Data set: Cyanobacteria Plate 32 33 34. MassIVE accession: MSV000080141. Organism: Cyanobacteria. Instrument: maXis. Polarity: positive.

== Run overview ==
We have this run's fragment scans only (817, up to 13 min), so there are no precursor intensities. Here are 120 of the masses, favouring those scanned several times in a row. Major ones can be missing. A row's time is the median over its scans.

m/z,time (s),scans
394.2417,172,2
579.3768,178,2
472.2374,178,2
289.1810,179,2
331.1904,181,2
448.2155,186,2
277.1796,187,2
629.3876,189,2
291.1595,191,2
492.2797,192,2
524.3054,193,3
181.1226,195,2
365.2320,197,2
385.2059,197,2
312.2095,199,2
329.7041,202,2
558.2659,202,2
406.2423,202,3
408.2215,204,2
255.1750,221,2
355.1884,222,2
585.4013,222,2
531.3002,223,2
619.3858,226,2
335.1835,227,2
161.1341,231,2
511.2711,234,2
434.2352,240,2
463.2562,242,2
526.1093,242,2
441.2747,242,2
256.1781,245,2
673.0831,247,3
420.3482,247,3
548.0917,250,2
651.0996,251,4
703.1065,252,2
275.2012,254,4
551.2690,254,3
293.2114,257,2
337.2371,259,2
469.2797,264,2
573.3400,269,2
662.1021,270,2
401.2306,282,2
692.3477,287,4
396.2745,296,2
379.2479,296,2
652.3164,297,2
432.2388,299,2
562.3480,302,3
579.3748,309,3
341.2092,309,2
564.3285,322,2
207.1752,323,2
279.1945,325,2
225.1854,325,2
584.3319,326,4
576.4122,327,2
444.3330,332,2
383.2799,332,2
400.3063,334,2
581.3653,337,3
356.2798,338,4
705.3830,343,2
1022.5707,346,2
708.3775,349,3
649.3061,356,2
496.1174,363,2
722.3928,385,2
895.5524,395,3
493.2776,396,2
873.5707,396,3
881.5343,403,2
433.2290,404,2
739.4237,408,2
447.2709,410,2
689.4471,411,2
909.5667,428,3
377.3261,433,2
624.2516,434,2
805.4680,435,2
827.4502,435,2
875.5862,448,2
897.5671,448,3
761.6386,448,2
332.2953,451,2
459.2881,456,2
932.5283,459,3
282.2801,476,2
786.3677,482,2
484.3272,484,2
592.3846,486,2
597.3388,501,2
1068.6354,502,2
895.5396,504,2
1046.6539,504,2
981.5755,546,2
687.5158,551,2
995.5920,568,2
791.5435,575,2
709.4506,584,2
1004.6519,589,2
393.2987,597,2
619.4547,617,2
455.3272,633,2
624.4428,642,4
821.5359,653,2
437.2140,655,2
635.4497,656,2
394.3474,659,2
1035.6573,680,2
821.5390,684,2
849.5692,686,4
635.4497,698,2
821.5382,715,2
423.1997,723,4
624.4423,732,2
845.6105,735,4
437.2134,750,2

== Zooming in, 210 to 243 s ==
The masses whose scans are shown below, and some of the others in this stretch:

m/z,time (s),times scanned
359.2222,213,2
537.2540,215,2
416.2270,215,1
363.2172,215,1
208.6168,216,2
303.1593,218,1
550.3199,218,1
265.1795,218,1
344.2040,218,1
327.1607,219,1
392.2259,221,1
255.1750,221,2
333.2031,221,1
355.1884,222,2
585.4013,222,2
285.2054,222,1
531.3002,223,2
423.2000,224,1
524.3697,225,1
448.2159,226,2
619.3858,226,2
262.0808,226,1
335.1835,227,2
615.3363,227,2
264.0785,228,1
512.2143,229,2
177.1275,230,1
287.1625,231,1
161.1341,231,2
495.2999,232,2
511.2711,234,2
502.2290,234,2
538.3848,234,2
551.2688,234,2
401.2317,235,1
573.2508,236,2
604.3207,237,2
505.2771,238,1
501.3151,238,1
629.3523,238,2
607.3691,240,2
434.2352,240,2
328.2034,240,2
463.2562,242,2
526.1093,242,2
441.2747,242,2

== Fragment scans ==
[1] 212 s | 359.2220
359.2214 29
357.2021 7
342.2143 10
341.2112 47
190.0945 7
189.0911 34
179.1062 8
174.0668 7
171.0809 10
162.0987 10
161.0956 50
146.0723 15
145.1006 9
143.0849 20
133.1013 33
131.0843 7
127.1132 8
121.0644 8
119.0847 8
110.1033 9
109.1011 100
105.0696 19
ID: The ion is C22H31O4+. (p = 1.00).
Assigned peaks:
105.0696 = C8H9+
109.1011 = C8H13+
119.0847 = C9H11+
121.0644 = C8H9O+
131.0843 = C10H11+
133.1013 = C10H13+
143.0849 = C11H11+
145.1006 = C11H13+
146.0723 = C10H10O+•
161.0956 = C11H13O+
171.0809 = C12H11O+
179.1062 = C11H15O2+
189.0911 = C12H13O2+
341.2112 = C22H29O3+ (loss of H2O)
359.2214 = C22H31O4+ precursor

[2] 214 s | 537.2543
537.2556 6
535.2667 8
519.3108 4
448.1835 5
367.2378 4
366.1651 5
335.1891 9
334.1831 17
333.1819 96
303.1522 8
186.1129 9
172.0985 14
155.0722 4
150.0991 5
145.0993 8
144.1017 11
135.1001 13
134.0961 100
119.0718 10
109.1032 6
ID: C29H37N4O4S+; most likely C29H36N4O4S as [M+H]+. No structure assigned. (p = 0.89).
Assigned peaks:
134.0961 = C9H12N+
144.1017 = C7H14NO2+
172.0985 = C11H12N2+•
186.1129 = C9H16NO3+
303.1522 = C17H23N2OS+
367.2378 = C23H31N2O2+
448.1835 = C29H26N3S+
537.2556 = C29H37N4O4S+ precursor
Structure candidates for C29H36N4O4S [M+H]+, most likely first:
CC(O)C(=O)NC(C(=O)N(C)C(Cc1ccccc1)C(=O)NC(Cc1ccccc1)c1nccs1)C(C)C (in silico): 0.08
COCC(=O)NC(C(=O)N(C)C(Cc1ccccc1)C(=O)NC(Cc1ccccc1)c1nccs1)C(C)C (in silico): 0.04
not listed: 0.88

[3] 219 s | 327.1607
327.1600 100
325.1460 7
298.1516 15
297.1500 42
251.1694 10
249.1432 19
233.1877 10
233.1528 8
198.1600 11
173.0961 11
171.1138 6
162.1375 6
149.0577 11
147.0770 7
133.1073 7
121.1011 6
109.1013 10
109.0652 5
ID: Ion formula probably C20H23O4+. This scan alone may not settle the call.

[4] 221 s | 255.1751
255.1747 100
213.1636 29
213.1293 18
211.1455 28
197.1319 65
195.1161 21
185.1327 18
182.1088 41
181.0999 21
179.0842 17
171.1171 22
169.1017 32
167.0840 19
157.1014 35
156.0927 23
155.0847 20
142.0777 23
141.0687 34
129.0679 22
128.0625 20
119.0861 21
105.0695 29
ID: The ion is C18H23O+. (p = 0.99).
Assigned peaks:
105.0695 = C8H9+
119.0861 = C9H11+
128.0625 = C10H8+•
141.0687 = C11H9+
142.0777 = C11H10+•
155.0847 = C12H11+
156.0927 = C12H12+•
157.1014 = C12H13+ (loss of C6H10O)
169.1017 = C13H13+ (loss of C5H10O)
171.1171 = C13H15+ (loss of C5H8O)
181.0999 = C14H13+ (loss of C4H10O)
182.1088 = C14H14+•
185.1327 = C14H17+ (loss of C4H6O)
195.1161 = C15H15+ (loss of C3H8O)
197.1319 = C15H17+ (loss of C3H6O)
213.1636 = C16H21+ (loss of C2H2O)
255.1747 = C18H23O+ precursor

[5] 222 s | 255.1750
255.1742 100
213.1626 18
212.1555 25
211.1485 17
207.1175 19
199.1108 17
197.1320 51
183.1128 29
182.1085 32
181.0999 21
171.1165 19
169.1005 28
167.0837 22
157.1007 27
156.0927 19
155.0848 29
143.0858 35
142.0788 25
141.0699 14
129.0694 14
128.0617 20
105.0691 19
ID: The ion is C18H23O+. (p = 0.99).
Assigned peaks:
105.0691 = C8H9+
128.0617 = C10H8+•
129.0694 = C10H9+
141.0699 = C11H9+
143.0858 = C11H11+
155.0848 = C12H11+
156.0927 = C12H12+•
157.1007 = C12H13+ (loss of C6H10O)
169.1005 = C13H13+ (loss of C5H10O)
171.1165 = C13H15+ (loss of C5H8O)
181.0999 = C14H13+ (loss of C4H10O)
182.1085 = C14H14+•
197.1320 = C15H17+ (loss of C3H6O)
199.1108 = C14H15O+ (loss of C4H8)
207.1175 = C16H15+
211.1485 = C16H19+ (loss of C2H4O)
212.1555 = C16H20+•
213.1626 = C16H21+ (loss of C2H2O)
255.1742 = C18H23O+ precursor

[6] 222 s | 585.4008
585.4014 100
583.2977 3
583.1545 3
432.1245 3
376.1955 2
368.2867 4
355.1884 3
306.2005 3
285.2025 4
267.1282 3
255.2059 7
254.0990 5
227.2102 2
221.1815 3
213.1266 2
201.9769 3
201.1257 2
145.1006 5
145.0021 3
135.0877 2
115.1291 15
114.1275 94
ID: Fragments with one fitting formula: 145.1006 C11H13+, 114.1275 C7H16N+. No formula scored well. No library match.

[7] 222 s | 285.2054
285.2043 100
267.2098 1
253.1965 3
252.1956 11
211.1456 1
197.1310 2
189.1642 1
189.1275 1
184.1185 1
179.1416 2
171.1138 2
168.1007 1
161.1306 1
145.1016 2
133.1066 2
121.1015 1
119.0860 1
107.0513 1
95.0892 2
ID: Ion formula probably C16H29O4+. This spectrum alone may not be enough to confirm it.

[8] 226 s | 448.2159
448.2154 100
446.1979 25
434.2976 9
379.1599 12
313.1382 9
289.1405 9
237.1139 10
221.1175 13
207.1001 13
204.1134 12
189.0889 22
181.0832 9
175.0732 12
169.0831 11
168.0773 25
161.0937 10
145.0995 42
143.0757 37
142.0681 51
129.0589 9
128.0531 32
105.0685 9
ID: No formula scored well. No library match.

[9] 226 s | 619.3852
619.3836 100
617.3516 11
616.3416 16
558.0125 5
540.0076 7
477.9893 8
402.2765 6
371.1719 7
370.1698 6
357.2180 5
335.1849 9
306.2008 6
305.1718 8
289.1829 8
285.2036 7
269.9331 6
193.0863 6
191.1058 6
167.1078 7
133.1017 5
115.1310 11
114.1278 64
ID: Fragments with one fitting formula: 133.1017 C10H13+, 114.1278 C7H16N+. No formula scored well. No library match.

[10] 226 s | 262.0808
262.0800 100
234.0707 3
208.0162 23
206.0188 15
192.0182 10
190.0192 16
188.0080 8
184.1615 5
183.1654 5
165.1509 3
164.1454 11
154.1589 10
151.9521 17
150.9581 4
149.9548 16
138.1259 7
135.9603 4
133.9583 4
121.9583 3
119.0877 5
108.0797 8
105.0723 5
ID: Mass differences fit C4H8 to 206.0188. No formula scored well. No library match.

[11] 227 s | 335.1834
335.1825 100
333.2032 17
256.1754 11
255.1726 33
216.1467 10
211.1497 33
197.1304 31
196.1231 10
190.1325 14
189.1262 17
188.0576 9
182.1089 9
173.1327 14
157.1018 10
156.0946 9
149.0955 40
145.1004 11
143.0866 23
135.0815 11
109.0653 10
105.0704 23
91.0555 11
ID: Ion formula probably C17H28NaO5+. This spectrum alone may not be enough to confirm it. (p = 0.69).
Assigned peaks:
105.0704 = C8H9+
109.0653 = C7H9O+
145.1004 = C11H13+
149.0955 = C10H13O+
157.1018 = C12H13+
173.1327 = C13H17+
182.1089 = C14H14+•
255.1726 = C16H24NaO+ (loss of CH4O4)
335.1825 = C17H28NaO5+ precursor

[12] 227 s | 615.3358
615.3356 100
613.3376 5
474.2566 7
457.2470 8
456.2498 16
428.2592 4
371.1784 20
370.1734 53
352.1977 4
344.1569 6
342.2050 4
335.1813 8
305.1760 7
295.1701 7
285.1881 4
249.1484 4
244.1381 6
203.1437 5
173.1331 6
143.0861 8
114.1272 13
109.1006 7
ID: Fragments with one fitting formula: 173.1331 C13H17+, 143.0861 C11H11+, 114.1272 C7H16N+, 109.1006 C8H13+. No formula scored well. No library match.

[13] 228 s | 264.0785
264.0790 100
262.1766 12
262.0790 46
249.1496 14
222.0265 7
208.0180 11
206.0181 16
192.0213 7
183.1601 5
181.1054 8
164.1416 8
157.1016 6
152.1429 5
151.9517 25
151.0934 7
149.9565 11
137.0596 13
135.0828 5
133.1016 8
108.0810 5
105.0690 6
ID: Fragments with one fitting formula: 157.1016 C12H13+, 133.1016 C10H13+, 108.0810 C7H10N+. No formula scored well. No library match.

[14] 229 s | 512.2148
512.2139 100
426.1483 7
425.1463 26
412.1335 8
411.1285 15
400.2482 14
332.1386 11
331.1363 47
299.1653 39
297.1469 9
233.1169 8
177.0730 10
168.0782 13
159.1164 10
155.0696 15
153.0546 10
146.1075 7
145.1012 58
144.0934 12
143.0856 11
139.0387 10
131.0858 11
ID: Fragments with one fitting formula: 159.1164 C12H15+, 145.1012 C11H13+, 143.0856 C11H11+, 131.0858 C10H11+. Formula candidates: C24H34NO11+, score 0.33. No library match.

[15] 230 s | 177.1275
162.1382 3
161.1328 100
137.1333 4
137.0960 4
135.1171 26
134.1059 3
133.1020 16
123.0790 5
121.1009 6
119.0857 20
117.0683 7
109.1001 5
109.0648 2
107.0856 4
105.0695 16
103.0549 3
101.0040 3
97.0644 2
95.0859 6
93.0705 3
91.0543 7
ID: The ion is C12H17O+.

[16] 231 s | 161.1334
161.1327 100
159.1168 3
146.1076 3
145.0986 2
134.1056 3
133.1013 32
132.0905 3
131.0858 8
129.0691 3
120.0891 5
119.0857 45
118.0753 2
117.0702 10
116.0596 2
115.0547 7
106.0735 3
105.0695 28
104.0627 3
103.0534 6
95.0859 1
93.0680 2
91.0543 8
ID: The ion is C12H17+. (p = 1.00).
Assigned peaks:
91.0543 = C7H7+ (loss of C5H10)
103.0534 = C8H7+ (loss of C4H10)
105.0695 = C8H9+ (loss of C4H8)
117.0702 = C9H9+ (loss of C3H8)
119.0857 = C9H11+ (loss of C3H6)
131.0858 = C10H11+ (loss of C2H6)
133.1013 = C10H13+ (loss of C2H4)
161.1327 = C12H17+ precursor
Structure candidates for C12H18O [M+H-H2O]+, most likely first:
1-ethenyl-2-methyl-5-prop-1-en-2-ylcyclohex-2-en-1-ol, C=CC1(O)CC(C(=C)C)CC=C1C: 0.06
CC1(C)C2CC=C(C3(O)CC3)C1C2: 0.06
3-(6,6-dimethyl-2-bicyclo[3.1.1]hept-2-enyl)prop-2-en-1-ol, CC1(C)C2CC=C(C=CCO)C1C2: 0.04
4,7-dimethyl-2,3,4,4a,5,6-hexahydronaphthalen-2-ol, CC1=CC2=CC(O)CC(C)C2CC1: 0.03
not listed: 0.81

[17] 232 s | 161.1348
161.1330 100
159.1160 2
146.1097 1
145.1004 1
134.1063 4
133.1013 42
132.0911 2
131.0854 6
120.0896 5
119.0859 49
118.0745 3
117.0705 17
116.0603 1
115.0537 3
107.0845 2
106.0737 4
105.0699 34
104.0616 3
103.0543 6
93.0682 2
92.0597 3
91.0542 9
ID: Fragments with one fitting formula: 119.0859 C9H11+, 117.0705 C9H9+. No formula scored well. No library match.

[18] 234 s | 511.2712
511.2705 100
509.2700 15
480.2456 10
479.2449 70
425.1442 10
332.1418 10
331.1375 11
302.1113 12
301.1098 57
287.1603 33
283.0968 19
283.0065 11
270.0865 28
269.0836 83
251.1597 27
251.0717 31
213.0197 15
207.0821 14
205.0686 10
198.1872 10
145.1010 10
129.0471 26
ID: Mass differences fit CH4O to 479.2449. Fragments with one fitting formula: 145.1010 C11H13+. No formula scored well. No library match.

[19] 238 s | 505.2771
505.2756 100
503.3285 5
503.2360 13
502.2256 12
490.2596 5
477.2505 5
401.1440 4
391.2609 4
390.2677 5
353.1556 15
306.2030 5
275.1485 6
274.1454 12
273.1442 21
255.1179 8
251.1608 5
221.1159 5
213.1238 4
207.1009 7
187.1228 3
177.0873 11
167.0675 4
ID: Ion formula probably C26H42NaO8+. (p = 0.54).
Assigned peaks:
167.0675 = C7H12NaO3+
177.0873 = C9H14NaO2+
207.1009 = C12H15O3+
213.1238 = C13H18NaO+
251.1608 = C13H24NaO3+
255.1179 = C20H15+
273.1442 = C15H22NaO3+
353.1556 = C16H26NaO7+
505.2756 = C26H42NaO8+ precursor

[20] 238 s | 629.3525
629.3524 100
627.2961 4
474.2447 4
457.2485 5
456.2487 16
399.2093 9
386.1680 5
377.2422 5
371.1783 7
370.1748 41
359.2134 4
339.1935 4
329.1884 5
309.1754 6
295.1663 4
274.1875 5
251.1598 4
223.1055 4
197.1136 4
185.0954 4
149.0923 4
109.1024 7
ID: C31H50N4NaO8+; most likely C31H50N4O8 as [M+Na]+. No structure assigned. This ion alone may not settle the call. (p = 0.85).
Assigned peaks:
149.0923 = C5H13N2O3+
185.0954 = C13H13O+
223.1055 = C9H16N2NaO3+
251.1598 = C10H23N2O5+
274.1875 = C14H25N3NaO+
309.1754 = C11H25N4O6+
386.1680 = C18H25N3NaO5+
399.2093 = C17H32N2NaO7+
457.2485 = C29H33N2O3+
474.2447 = C24H37NNaO7+
629.3524 = C31H50N4NaO8+ precursor

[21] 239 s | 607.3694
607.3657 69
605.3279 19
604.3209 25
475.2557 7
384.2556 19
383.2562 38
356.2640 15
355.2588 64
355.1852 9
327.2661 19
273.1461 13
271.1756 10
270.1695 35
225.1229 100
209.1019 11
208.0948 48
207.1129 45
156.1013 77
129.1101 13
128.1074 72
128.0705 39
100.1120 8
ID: Elutes with scan 20, and together they fit one molecule, C31H50N4O8, as [M+Na]+ there and [M+H]+ here. So this ion is probably C31H51N4O8+.
Assigned peaks:
100.1120 = C6H14N+
128.0705 = C6H10NO2+
128.1074 = C7H14NO+
156.1013 = C8H14NO2+
207.1129 = C11H15N2O2+
225.1229 = C11H17N2O3+
270.1695 = C14H24NO4+
273.1461 = C12H21N2O5+
355.1852 = C17H27N2O6+
355.2588 = C19H35N2O4+
384.2556 = C24H34NO3+
607.3657 = C31H51N4O8+ precursor

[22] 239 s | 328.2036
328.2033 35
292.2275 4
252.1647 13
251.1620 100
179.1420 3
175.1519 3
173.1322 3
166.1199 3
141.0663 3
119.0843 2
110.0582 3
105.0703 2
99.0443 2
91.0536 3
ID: Formula candidates: C19H26N3O2+, score 0.12. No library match.

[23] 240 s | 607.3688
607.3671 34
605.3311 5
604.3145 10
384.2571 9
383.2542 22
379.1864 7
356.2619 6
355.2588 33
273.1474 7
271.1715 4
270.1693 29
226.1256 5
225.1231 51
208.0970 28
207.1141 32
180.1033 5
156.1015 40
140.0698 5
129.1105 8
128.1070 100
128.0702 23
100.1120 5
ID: Appears at about the same time as scan 20, and the two masses fit one molecule, C31H50N4O8, as [M+Na]+ there and [M+H]+ here. That would make the ion C31H51N4O8+.
Assigned peaks:
100.1120 = C6H14N+
128.0702 = C6H10NO2+
128.1070 = C7H14NO+
140.0698 = C7H10NO2+
156.1015 = C8H14NO2+
207.1141 = C11H15N2O2+
208.0970 = C11H14NO3+
225.1231 = C11H17N2O3+
270.1693 = C14H24NO4+
273.1474 = C17H21O3+
355.2588 = C19H35N2O4+
379.1864 = C19H27N2O6+
383.2542 = C20H35N2O5+
607.3671 = C31H51N4O8+ precursor

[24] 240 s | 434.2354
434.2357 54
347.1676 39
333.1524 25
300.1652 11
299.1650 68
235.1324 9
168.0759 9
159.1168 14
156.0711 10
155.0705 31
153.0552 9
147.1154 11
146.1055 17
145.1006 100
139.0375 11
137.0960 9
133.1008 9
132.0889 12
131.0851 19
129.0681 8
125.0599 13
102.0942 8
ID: Fragments with one fitting formula: 159.1168 C12H15+, 153.0552 C8H9O3+, 145.1006 C11H13+, 133.1008 C10H13+, 131.0851 C10H11+. No formula scored well. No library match.

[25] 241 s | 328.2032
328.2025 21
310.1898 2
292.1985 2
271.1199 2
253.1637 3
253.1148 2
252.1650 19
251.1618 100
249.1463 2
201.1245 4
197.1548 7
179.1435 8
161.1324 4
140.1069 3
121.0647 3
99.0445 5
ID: Formula candidates: C19H26N3O2+, score 0.44. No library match.

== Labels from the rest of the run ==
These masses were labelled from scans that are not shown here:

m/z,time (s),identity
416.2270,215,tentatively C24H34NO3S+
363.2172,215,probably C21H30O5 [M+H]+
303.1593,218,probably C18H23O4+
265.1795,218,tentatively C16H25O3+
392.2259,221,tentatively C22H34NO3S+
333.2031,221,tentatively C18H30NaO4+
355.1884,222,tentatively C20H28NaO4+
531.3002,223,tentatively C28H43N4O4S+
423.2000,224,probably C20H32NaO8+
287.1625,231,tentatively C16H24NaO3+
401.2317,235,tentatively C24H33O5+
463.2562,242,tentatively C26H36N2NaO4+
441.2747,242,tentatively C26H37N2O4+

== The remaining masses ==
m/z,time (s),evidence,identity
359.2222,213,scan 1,C22H31O4+
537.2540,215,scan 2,probably C29H36N4O4S [M+H]+
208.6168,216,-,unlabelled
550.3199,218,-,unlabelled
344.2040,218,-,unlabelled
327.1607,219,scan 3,tentatively C20H23O4+
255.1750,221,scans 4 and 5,C18H23O+
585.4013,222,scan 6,unlabelled
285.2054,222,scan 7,tentatively C16H29O4+
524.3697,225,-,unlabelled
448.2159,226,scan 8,unlabelled
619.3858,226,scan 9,unlabelled
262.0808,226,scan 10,unlabelled
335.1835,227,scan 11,tentatively C17H28NaO5+
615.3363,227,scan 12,unlabelled
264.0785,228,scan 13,unlabelled
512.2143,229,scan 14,unlabelled
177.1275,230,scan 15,probably C12H17O+
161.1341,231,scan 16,C12H17+
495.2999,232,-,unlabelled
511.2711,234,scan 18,unlabelled
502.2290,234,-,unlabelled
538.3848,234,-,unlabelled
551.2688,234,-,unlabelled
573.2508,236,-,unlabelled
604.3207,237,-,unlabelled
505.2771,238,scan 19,tentatively C26H42NaO8+
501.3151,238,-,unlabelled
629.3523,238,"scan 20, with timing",probably [M+Na]+ of the molecule that gives 607.3691 (C31H50N4O8)
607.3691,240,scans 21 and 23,probably C31H50N4O8 [M+H]+
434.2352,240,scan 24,unlabelled
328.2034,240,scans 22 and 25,unlabelled
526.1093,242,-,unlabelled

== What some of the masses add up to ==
- At 240 s, 2 masses probably come from one molecule, C31H50N4O8: 607.3691 [M+H]+ and 629.3523 [M+Na]+.